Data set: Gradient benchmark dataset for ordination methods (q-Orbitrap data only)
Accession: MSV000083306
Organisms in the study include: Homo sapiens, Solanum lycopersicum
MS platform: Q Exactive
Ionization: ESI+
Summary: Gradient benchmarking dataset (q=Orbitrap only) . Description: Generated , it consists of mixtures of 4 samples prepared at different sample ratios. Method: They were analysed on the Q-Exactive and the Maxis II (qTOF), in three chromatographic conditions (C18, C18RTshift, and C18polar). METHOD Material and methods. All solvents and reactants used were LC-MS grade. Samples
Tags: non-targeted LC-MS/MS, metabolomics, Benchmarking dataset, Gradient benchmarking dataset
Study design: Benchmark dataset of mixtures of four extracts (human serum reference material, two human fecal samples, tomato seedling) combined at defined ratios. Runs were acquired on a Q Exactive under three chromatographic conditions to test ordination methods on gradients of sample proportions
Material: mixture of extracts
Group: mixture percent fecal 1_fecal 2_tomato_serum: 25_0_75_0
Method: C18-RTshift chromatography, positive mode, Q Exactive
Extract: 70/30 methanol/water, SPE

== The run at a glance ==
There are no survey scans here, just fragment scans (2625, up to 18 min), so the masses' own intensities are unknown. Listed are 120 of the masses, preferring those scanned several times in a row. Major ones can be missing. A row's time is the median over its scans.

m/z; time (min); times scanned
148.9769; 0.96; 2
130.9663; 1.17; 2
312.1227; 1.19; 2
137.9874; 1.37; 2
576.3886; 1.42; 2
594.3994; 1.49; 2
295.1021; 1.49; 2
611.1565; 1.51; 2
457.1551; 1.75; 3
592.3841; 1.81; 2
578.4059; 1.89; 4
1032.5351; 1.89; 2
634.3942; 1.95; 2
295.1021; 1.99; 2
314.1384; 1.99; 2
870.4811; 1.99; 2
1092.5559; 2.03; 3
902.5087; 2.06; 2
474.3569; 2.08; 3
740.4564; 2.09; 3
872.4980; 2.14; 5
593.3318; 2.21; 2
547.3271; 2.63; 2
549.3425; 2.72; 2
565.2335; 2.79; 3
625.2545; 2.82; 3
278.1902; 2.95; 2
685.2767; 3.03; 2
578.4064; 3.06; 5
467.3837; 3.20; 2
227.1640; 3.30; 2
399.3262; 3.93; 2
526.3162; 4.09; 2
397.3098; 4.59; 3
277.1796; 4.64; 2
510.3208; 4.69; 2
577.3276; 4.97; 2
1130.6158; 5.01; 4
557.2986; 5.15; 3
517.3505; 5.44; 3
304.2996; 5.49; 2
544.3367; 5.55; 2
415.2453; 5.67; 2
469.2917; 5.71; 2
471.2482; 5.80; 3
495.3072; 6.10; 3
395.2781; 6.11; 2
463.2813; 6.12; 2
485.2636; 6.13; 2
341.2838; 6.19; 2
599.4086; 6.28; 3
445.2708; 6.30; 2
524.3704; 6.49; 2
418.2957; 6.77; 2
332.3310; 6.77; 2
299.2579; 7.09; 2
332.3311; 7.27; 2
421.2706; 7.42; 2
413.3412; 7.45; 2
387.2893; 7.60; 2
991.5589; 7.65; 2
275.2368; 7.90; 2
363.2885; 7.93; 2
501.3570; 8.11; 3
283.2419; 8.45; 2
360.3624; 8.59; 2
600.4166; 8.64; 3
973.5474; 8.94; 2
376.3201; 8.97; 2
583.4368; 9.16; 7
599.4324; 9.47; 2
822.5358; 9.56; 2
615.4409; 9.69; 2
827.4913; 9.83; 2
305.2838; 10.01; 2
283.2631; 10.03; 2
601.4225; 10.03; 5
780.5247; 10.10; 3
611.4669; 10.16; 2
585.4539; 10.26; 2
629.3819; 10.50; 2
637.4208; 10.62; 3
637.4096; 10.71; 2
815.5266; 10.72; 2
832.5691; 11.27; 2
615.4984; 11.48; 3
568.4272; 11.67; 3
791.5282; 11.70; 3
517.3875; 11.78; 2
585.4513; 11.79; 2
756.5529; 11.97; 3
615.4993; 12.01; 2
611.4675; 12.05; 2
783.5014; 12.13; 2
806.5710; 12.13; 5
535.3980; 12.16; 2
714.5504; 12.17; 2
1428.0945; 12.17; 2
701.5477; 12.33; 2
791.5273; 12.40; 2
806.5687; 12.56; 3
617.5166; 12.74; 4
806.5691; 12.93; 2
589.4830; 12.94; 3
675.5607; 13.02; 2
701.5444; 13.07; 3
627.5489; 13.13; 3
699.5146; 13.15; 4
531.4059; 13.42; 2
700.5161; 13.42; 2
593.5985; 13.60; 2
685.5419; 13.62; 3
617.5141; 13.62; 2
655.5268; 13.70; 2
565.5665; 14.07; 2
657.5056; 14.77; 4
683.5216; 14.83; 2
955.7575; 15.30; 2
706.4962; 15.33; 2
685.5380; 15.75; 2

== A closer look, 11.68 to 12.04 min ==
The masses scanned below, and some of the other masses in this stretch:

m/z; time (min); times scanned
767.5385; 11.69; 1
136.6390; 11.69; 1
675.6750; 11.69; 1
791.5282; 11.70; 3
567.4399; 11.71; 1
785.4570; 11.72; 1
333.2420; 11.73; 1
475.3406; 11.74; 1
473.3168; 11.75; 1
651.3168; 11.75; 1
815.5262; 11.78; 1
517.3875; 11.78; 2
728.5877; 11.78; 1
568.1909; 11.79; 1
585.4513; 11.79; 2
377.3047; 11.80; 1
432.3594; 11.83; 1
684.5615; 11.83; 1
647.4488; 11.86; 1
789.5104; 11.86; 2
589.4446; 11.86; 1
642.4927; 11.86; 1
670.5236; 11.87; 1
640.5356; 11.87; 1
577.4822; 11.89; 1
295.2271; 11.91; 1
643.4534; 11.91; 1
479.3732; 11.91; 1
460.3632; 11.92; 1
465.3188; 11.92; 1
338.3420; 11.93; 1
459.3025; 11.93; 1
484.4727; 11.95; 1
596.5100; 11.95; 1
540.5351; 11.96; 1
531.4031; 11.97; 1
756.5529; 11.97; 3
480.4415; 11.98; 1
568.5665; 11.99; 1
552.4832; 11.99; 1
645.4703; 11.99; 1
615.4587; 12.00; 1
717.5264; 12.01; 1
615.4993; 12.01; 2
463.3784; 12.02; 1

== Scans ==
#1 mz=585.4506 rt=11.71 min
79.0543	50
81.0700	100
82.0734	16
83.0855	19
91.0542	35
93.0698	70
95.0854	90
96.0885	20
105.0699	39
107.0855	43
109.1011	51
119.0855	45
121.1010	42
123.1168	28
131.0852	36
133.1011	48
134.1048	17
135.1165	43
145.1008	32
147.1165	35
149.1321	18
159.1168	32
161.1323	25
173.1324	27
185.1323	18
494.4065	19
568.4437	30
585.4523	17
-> Composition C37H61O5+; not identified further.
Annotated peaks: 585.4523 C37H61O5+ (precursor) | 185.1323 C14H17+ | 173.1324 C13H17+ | 161.1323 C12H17+ | 159.1168 C12H15+ | 149.1321 C11H17+ | 145.1008 C11H13+ | 131.0852 C10H11+ | 119.0855 C9H11+ | 109.1011 C8H13+ | 107.0855 C8H11+ | 105.0699 C8H9+ | 95.0854 C7H11+ | 93.0698 C7H9+ | 91.0542 C7H7+ | 83.0855 C6H11+ | 81.0700 C6H9+ | 79.0543 C6H7+

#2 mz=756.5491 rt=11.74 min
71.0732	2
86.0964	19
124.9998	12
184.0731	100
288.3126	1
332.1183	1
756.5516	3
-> Ranked ion formulas (unconfirmed): C37H79N3O10P+ 0.08. By mass alone: 86.0964 C5H12N+.

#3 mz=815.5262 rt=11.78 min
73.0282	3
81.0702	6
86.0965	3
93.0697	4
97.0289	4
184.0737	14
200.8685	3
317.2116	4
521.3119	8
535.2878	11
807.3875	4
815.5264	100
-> By mass alone: 93.0697 C7H9+, 86.0965 C5H12N+, 81.0702 C6H9+, 73.0282 C3H5O2+.

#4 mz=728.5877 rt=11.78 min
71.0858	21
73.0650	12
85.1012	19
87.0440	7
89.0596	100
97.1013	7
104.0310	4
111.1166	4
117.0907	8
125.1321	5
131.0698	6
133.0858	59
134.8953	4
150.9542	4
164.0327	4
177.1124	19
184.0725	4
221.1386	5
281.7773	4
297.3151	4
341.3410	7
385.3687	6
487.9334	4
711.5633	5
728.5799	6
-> [M+NH4]+ of C38H78O11; a weak lead is CCCCCCCCCCCCCCCCCCOCCOCCOCCOCCOCCOCCOCCOCCOCCOCCO or something close to it. Class: Organooxygen compounds.
Annotated peaks: 728.5799 C38H82NO11+ (precursor) | 711.5633 C38H79O11+ (NH3 lost) | 341.3410 C22H45O2+ | 297.3151 C20H41O+ | 131.0698 C6H11O3+ | 125.1321 C9H17+ | 117.0907 C6H13O2+ | 111.1166 C8H15+ | 97.1013 C7H13+ | 87.0440 C4H7O2+ | 85.1012 C6H13+ | 73.0650 C4H9O+ | 71.0858 C5H11+

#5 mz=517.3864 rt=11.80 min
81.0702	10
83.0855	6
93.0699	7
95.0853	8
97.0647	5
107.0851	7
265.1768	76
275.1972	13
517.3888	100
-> C30H54NaO5+; most likely C30H54O5 as [M+Na]+. No structure assigned.
Annotated peaks: 517.3888 C30H54NaO5+ (precursor) | 275.1972 C16H28NaO2+ | 265.1768 C14H26NaO3+ | 107.0851 C8H11+ | 97.0647 C6H9O+ | 95.0853 C7H11+ | 93.0699 C7H9+ | 83.0855 C6H11+ | 81.0702 C6H9+

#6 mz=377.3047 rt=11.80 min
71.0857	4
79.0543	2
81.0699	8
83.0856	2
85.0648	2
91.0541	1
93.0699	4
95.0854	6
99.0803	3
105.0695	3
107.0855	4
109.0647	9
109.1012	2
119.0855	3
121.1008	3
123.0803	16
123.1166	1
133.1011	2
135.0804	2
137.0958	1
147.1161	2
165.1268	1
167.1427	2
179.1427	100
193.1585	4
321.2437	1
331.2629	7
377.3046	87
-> Composition C24H41O3+; not identified further. Class: Fatty Acyls.
Annotated peaks: 377.3046 C24H41O3+ (precursor) | 331.2629 C22H35O2+ (C2H6O lost) | 179.1427 C12H19O+ | 123.0803 C8H11O+ | 109.0647 C7H9O+ | 95.0854 C7H11+ | 81.0699 C6H9+ | 71.0857 C5H11+

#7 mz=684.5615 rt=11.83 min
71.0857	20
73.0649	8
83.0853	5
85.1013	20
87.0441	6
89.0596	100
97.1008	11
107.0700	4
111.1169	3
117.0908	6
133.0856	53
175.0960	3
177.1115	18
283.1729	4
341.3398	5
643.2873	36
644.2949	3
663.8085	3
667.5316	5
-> Likely CCCCCCCCCCCCCCCCCCOCCOCCOCCOCCOCCOCCOCCOCCOCCO or a close isomer (C36H74O10, [M+NH4]+).
Annotated peaks: 117.0908 C6H13O2+ | 107.0700 C4H11O3+ | 97.1008 C7H13+ | 87.0441 C4H7O2+ | 85.1013 C6H13+ | 83.0853 C6H11+ | 73.0649 C4H9O+ | 71.0857 C5H11+

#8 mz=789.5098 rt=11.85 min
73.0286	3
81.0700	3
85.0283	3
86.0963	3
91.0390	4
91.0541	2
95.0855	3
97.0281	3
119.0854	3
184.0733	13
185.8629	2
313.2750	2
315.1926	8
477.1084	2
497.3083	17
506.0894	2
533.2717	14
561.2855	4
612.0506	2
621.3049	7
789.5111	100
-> By mass alone: 119.0854 C9H11+, 97.0281 C5H5O2+, 95.0855 C7H11+, 91.0541 C7H7+, 91.0390 C3H7O3+, 86.0963 C5H12N+, 85.0283 C4H5O2+, 81.0700 C6H9+, 73.0286 C3H5O2+.

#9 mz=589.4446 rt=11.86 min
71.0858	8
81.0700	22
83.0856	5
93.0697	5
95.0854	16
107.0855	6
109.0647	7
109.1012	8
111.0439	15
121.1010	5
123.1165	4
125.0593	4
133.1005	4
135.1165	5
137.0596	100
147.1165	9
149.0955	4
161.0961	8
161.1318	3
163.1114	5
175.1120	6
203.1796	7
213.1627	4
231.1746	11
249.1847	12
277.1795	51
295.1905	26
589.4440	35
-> Ranked ion formulas (unconfirmed): C36H61O6+ 0.39. By mass alone: 163.1114 C11H15O+, 137.0596 C8H9O2+, 111.0439 C6H7O2+, 109.1012 C8H13+, 109.0647 C7H9O+, 107.0855 C8H11+, 95.0854 C7H11+, 83.0856 C6H11+, 81.0700 C6H9+, 71.0858 C5H11+.

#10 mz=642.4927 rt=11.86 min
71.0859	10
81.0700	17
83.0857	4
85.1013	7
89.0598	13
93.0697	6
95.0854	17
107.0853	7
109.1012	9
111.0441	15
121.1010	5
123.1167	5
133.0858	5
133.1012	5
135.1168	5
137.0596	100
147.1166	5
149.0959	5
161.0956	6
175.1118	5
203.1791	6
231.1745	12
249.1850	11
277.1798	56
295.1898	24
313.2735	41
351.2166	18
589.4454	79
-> C36H68NO8+; most likely C36H64O8 as [M+NH4]+. No structure assigned.
Annotated peaks: 589.4454 C36H61O6+ (2 H2O + NH3 lost) | 351.2166 C20H31O5+ | 313.2735 C19H37O3+ | 295.1898 C17H27O4+ | 277.1798 C17H25O3+ | 249.1850 C16H25O2+ | 231.1745 C16H23O+ | 203.1791 C15H23+ | 175.1118 C12H15O+ | 161.0956 C11H13O+ | 149.0959 C10H13O+ | 137.0596 C8H9O2+ | 111.0441 C6H7O2+ | 109.1012 C8H13+ | 107.0853 C8H11+ | 95.0854 C7H11+ | 93.0697 C7H9+ | 85.1013 C6H13+ | 83.0857 C6H11+ | 81.0700 C6H9+ | 71.0859 C5H11+

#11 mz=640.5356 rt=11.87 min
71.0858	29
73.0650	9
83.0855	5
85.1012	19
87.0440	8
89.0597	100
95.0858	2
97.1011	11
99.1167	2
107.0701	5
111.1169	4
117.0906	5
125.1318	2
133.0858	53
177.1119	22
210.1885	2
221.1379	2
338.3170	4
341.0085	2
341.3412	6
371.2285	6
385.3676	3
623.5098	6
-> [M+NH4]+ of C34H70O9; a weak lead is CCCCCCCCCCCCCCCCCCOCCOCCOCCOCCOCCOCCOCCOCCO or something close to it. Class: Organooxygen compounds.
Annotated peaks: 623.5098 C34H71O9+ (NH3 lost) | 371.2285 C16H35O9+ | 341.3412 C22H45O2+ | 117.0906 C6H13O2+ | 107.0701 C4H11O3+ | 97.1011 C7H13+ | 87.0440 C4H7O2+ | 85.1012 C6H13+ | 83.0855 C6H11+ | 73.0650 C4H9O+ | 71.0858 C5H11+

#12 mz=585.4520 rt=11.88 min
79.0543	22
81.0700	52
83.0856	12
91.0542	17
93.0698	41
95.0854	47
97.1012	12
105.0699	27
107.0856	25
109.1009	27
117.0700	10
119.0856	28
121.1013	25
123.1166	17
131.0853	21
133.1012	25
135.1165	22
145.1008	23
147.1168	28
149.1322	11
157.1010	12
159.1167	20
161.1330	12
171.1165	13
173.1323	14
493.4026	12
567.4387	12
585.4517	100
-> Best ion formula, uncertain: C37H61O5+.
Annotated peaks: 585.4517 C37H61O5+ (precursor) | 567.4387 C37H59O4+ (H2O lost) | 493.4026 C34H53O2+ (C3H8O3 lost) | 173.1323 C13H17+ | 171.1165 C13H15+ | 161.1330 C12H17+ | 159.1167 C12H15+ | 157.1010 C12H13+ | 149.1322 C11H17+ | 145.1008 C11H13+ | 131.0853 C10H11+ | 119.0856 C9H11+ | 117.0700 C9H9+ | 109.1009 C8H13+ | 107.0856 C8H11+ | 105.0699 C8H9+ | 97.1012 C7H13+ | 95.0854 C7H11+ | 93.0698 C7H9+ | 91.0542 C7H7+ | 83.0856 C6H11+ | 81.0700 C6H9+ | 79.0543 C6H7+

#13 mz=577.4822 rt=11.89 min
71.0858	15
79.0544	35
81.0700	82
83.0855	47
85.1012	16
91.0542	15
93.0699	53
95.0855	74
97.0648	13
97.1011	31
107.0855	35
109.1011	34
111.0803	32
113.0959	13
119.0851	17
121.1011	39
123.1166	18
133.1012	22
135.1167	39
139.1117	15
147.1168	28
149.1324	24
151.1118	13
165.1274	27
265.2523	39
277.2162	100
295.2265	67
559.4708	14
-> Best ion formula, uncertain: C36H65O5+.
Annotated peaks: 559.4708 C36H63O4+ (H2O lost) | 295.2265 C18H31O3+ | 277.2162 C18H29O2+ | 265.2523 C18H33O+ | 165.1274 C11H17O+ | 151.1118 C10H15O+ | 149.1324 C11H17+ | 139.1117 C9H15O+ | 119.0851 C9H11+ | 113.0959 C7H13O+ | 111.0803 C7H11O+ | 109.1011 C8H13+ | 107.0855 C8H11+ | 97.1011 C7H13+ | 97.0648 C6H9O+ | 95.0855 C7H11+ | 93.0699 C7H9+ | 91.0542 C7H7+ | 85.1012 C6H13+ | 83.0855 C6H11+ | 81.0700 C6H9+ | 79.0544 C6H7+ | 71.0858 C5H11+

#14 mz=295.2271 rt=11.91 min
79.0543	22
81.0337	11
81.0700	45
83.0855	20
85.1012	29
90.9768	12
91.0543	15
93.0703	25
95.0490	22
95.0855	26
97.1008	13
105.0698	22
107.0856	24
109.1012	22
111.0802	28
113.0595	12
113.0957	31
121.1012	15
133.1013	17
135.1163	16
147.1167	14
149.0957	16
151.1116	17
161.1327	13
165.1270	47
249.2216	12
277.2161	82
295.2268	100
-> Composition C18H31O3+; not identified further.
Annotated peaks: 295.2268 C18H31O3+ (precursor) | 277.2161 C18H29O2+ (H2O lost) | 249.2216 C17H29O+ (CH2O2 lost) | 165.1270 C11H17O+ | 161.1327 C12H17+ | 151.1116 C10H15O+ | 149.0957 C10H13O+ | 113.0957 C7H13O+ | 113.0595 C6H9O2+ | 111.0802 C7H11O+ | 109.1012 C8H13+ | 107.0856 C8H11+ | 105.0698 C8H9+ | 97.1008 C7H13+ | 95.0855 C7H11+ | 95.0490 C6H7O+ | 93.0703 C7H9+ | 91.0543 C7H7+ | 85.1012 C6H13+ | 83.0855 C6H11+ | 81.0700 C6H9+ | 81.0337 C5H5O+ | 79.0543 C6H7+

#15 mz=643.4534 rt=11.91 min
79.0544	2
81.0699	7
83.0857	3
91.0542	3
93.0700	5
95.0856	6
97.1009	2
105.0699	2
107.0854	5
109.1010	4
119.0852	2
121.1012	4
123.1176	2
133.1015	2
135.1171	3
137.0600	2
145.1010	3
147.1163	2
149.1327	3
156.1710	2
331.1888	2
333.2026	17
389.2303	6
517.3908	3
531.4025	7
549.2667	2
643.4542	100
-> By mass alone: 149.1327 C11H17+, 145.1010 C11H13+, 137.0600 C8H9O2+, 119.0852 C9H11+, 109.1010 C8H13+, 107.0854 C8H11+, 105.0699 C8H9+, 97.1009 C7H13+, 95.0856 C7H11+, 93.0700 C7H9+, 91.0542 C7H7+, 83.0857 C6H11+, 81.0699 C6H9+, 79.0544 C6H7+. Often a marker: 91.0542 (benzyl or tropylium); isomers are possible.

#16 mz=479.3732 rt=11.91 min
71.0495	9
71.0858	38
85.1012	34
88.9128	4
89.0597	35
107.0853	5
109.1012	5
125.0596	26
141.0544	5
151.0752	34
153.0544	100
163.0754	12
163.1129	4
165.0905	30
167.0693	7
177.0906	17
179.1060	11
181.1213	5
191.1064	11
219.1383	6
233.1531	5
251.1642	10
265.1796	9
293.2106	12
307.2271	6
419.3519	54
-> C29H51O5+; most likely C29H50O5 as [M+H]+. No structure assigned.
Annotated peaks: 419.3519 C27H47O3+ (C2H4O2 lost) | 307.2271 C19H31O3+ | 293.2106 C18H29O3+ | 265.1796 C16H25O3+ | 251.1642 C15H23O3+ | 233.1531 C15H21O2+ | 219.1383 C14H19O2+ | 191.1064 C12H15O2+ | 181.1213 C11H17O2+ | 179.1060 C11H15O2+ | 177.0906 C11H13O2+ | 167.0693 C9H11O3+ | 165.0905 C10H13O2+ | 163.0754 C10H11O2+ | 153.0544 C8H9O3+ | 151.0752 C9H11O2+ | 141.0544 C7H9O3+ | 125.0596 C7H9O2+ | 109.1012 C8H13+ | 107.0853 C8H11+ | 85.1012 C6H13+ | 71.0858 C5H11+ | 71.0495 C4H7O+

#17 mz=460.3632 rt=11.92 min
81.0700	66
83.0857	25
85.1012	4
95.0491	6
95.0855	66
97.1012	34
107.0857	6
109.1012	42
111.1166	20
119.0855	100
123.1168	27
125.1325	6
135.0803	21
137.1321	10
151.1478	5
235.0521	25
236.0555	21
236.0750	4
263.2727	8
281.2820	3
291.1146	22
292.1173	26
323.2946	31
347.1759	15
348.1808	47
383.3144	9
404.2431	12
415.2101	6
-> C25H50NO6+; most likely C25H46O6 as [M+NH4]+. No structure assigned.
Annotated peaks: 383.3144 C23H43O4+ (C2H7NO2 lost) | 323.2946 C21H39O2+ | 263.2727 C19H35+ | 151.1478 C11H19+ | 137.1321 C10H17+ | 135.0803 C9H11O+ | 125.1325 C9H17+ | 119.0855 C9H11+ | 111.1166 C8H15+ | 109.1012 C8H13+ | 107.0857 C8H11+ | 97.1012 C7H13+ | 95.0855 C7H11+ | 95.0491 C6H7O+ | 85.1012 C6H13+ | 83.0857 C6H11+ | 81.0700 C6H9+

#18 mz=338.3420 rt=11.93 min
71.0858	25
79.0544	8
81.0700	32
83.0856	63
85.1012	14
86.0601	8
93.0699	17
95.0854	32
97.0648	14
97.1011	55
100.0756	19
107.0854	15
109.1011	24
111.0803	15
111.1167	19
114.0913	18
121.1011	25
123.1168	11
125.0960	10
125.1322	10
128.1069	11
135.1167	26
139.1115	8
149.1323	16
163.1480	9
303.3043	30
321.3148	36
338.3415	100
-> C22H44NO+; most likely C22H43NO as [M+H]+. No structure assigned. Class: Fatty Acyls.
Annotated peaks: 338.3415 C22H44NO+ (precursor) | 321.3148 C22H41O+ (NH3 lost) | 303.3043 C22H39+ (H2O + NH3 lost) | 163.1480 C12H19+ | 149.1323 C11H17+ | 139.1115 C9H15O+ | 128.1069 C7H14NO+ | 125.1322 C9H17+ | 125.0960 C8H13O+ | 114.0913 C6H12NO+ | 111.1167 C8H15+ | 111.0803 C7H11O+ | 109.1011 C8H13+ | 107.0854 C8H11+ | 100.0756 C5H10NO+ | 97.1011 C7H13+ | 97.0648 C6H9O+ | 95.0854 C7H11+ | 93.0699 C7H9+ | 86.0601 C4H8NO+ | 85.1012 C6H13+ | 83.0856 C6H11+ | 81.0700 C6H9+ | 79.0544 C6H7+ | 71.0858 C5H11+

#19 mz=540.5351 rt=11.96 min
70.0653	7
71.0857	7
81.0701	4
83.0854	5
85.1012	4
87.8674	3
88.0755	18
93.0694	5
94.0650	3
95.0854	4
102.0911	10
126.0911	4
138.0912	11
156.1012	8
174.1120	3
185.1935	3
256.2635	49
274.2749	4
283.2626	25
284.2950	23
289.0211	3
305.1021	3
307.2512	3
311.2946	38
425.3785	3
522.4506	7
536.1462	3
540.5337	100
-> Composition C34H70NO3+; not identified further.
Annotated peaks: 540.5337 C34H70NO3+ (precursor) | 311.2946 C20H39O2+ | 284.2950 C18H38NO+ | 283.2626 C18H35O2+ | 256.2635 C16H34NO+ | 174.1120 C8H16NO3+ | 156.1012 C8H14NO2+ | 138.0912 C8H12NO+ | 126.0911 C7H12NO+ | 102.0911 C5H12NO+ | 95.0854 C7H11+ | 94.0650 C6H8N+ | 93.0694 C7H9+ | 88.0755 C4H10NO+ | 85.1012 C6H13+ | 83.0854 C6H11+ | 81.0701 C6H9+ | 71.0857 C5H11+ | 70.0653 C4H8N+

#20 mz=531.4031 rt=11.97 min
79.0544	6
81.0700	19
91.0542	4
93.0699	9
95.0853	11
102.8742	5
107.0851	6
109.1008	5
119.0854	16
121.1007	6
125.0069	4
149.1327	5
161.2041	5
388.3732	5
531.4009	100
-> Best ion formula, uncertain: C33H55O5+.
Annotated peaks: 531.4009 C33H55O5+ (precursor) | 149.1327 C11H17+ | 119.0854 C9H11+ | 109.1008 C8H13+ | 107.0851 C8H11+ | 95.0853 C7H11+ | 93.0699 C7H9+ | 91.0542 C7H7+ | 81.0700 C6H9+ | 79.0544 C6H7+

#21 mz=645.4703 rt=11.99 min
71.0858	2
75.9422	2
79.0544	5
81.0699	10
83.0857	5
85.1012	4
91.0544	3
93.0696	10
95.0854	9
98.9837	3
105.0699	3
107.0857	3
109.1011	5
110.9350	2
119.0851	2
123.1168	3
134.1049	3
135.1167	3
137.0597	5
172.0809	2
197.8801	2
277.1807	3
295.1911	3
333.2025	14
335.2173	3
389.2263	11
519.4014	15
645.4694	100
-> Best ion formula, uncertain: C37H66NaO7+.
Annotated peaks: 645.4694 C37H66NaO7+ (precursor) | 519.4014 C30H56NaO5+ | 333.2025 C18H30NaO4+ | 295.1911 C17H27O4+ | 137.0597 C8H9O2+ | 119.0851 C9H11+ | 109.1011 C8H13+ | 107.0857 C8H11+ | 105.0699 C8H9+ | 95.0854 C7H11+ | 93.0696 C7H9+ | 91.0544 C7H7+ | 85.1012 C6H13+ | 83.0857 C6H11+ | 81.0699 C6H9+ | 79.0544 C6H7+ | 71.0858 C5H11+
Candidates for C37H66O7 [M+Na]+, with the chance of each: Bullatacin, CCCCCCCCCCC(O)C1CCC(C2CCC(C(O)CCCCCCCCCCC(O)CC3=CC(C)OC3=O)O2)O1, p=21% | Squamocin, CCCCCCC(O)CCCC(O)C1CCC(C2CCC(C(O)CCCCCCCCCCCCC3=CC(C)OC3=O)O2)O1, p=4% | Bullatacinone, CCCCCCCCCCC(O)C1CCC(C2CCC(C(O)CCCCCCCCCCC3CC(CC(C)=O)C(=O)O3)O2)O1, p=3% | something else, p=72%

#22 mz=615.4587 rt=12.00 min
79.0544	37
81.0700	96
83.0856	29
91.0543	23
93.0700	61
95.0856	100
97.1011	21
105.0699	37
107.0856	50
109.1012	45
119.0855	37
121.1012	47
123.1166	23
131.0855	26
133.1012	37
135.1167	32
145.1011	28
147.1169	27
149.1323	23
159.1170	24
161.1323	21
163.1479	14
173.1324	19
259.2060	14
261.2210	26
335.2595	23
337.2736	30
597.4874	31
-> Best ion formula, uncertain: C36H64NaO6+. This scan alone may not settle the call.
Annotated peaks: 337.2736 C21H37O3+ | 261.2210 C18H29O+ | 259.2060 C18H27O+ | 173.1324 C13H17+ | 163.1479 C12H19+ | 161.1323 C12H17+ | 159.1170 C12H15+ | 149.1323 C11H17+ | 145.1011 C11H13+ | 131.0855 C10H11+ | 119.0855 C9H11+ | 109.1012 C8H13+ | 107.0856 C8H11+ | 105.0699 C8H9+ | 97.1011 C7H13+ | 95.0856 C7H11+ | 93.0700 C7H9+ | 91.0543 C7H7+ | 83.0856 C6H11+ | 81.0700 C6H9+ | 79.0544 C6H7+

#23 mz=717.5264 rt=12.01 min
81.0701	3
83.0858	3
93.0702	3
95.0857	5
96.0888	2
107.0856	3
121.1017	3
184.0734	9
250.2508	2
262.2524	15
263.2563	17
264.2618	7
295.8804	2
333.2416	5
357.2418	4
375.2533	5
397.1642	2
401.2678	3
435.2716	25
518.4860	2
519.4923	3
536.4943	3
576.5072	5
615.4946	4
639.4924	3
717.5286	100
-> Precursor loses C2H8NO4P to 576.5072. By mass alone: 107.0856 C8H11+, 95.0857 C7H11+, 93.0702 C7H9+, 83.0858 C6H11+, 81.0701 C6H9+.

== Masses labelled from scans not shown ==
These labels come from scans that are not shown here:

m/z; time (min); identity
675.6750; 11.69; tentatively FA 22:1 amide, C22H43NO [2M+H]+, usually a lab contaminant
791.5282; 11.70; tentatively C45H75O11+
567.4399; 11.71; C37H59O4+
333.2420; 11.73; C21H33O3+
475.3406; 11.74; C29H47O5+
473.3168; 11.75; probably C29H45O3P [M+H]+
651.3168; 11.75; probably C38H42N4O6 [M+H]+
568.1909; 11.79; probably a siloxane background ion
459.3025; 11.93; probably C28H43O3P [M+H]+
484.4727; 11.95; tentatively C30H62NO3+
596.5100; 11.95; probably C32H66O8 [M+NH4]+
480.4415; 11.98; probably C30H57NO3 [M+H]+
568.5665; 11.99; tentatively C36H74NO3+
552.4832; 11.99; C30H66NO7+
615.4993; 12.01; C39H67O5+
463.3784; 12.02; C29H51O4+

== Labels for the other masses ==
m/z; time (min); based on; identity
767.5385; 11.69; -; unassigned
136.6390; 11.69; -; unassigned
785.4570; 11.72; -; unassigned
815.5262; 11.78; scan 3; unassigned
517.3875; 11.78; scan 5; probably C30H54O5 [M+Na]+
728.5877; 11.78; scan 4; tentatively CCCCCCCCCCCCCCCCCCOCCOCCOCCOCCOCCOCCOCCOCCOCCOCCO or an isomer, C38H78O11 [M+NH4]+, usually a lab contaminant
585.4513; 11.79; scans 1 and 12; C37H61O5+
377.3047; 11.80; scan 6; C24H41O3+
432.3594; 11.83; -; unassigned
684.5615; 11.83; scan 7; likely CCCCCCCCCCCCCCCCCCOCCOCCOCCOCCOCCOCCOCCOCCOCCO or an isomer, C36H74O10 [M+NH4]+, usually a lab contaminant
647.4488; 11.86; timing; probably [M+Na]+ of the molecule that gives 642.4927 (C36H64O8)
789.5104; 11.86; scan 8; unassigned
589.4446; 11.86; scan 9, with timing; probably [M+H-2H2O]+ of the molecule that gives 642.4927 (C36H64O8)
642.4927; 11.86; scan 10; probably C36H64O8 [M+NH4]+
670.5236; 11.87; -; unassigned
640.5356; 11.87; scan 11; tentatively CCCCCCCCCCCCCCCCCCOCCOCCOCCOCCOCCOCCOCCOCCO or an isomer, C34H70O9 [M+NH4]+, usually a lab contaminant
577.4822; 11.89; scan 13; tentatively C36H65O5+
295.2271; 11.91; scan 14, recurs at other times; C18H31O3+ (perhaps background, or a peak's tail)
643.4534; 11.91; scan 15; unassigned
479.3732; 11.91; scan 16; probably C29H50O5 [M+H]+
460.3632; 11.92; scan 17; probably C25H46O6 [M+NH4]+
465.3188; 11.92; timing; probably [M+Na]+ of the molecule that gives 460.3632 (C25H46O6)
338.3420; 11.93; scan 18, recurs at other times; probably C22H43NO [M+H]+ (perhaps background, or a peak's tail)
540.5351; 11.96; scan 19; C34H70NO3+
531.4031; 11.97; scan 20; tentatively C33H55O5+
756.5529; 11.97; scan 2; unassigned
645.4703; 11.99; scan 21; tentatively C37H66NaO7+
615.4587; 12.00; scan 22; tentatively C36H64NaO6+
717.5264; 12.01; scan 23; unassigned

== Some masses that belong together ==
- At 11.86 min, 3 masses probably come from one molecule, C36H64O8: 642.4927 [M+NH4]+, 647.4488 [M+Na]+ and 589.4446 [M+H-2H2O]+.
- At 11.92 min, 2 masses probably come from one molecule, C25H46O6: 460.3632 [M+NH4]+ and 465.3188 [M+Na]+.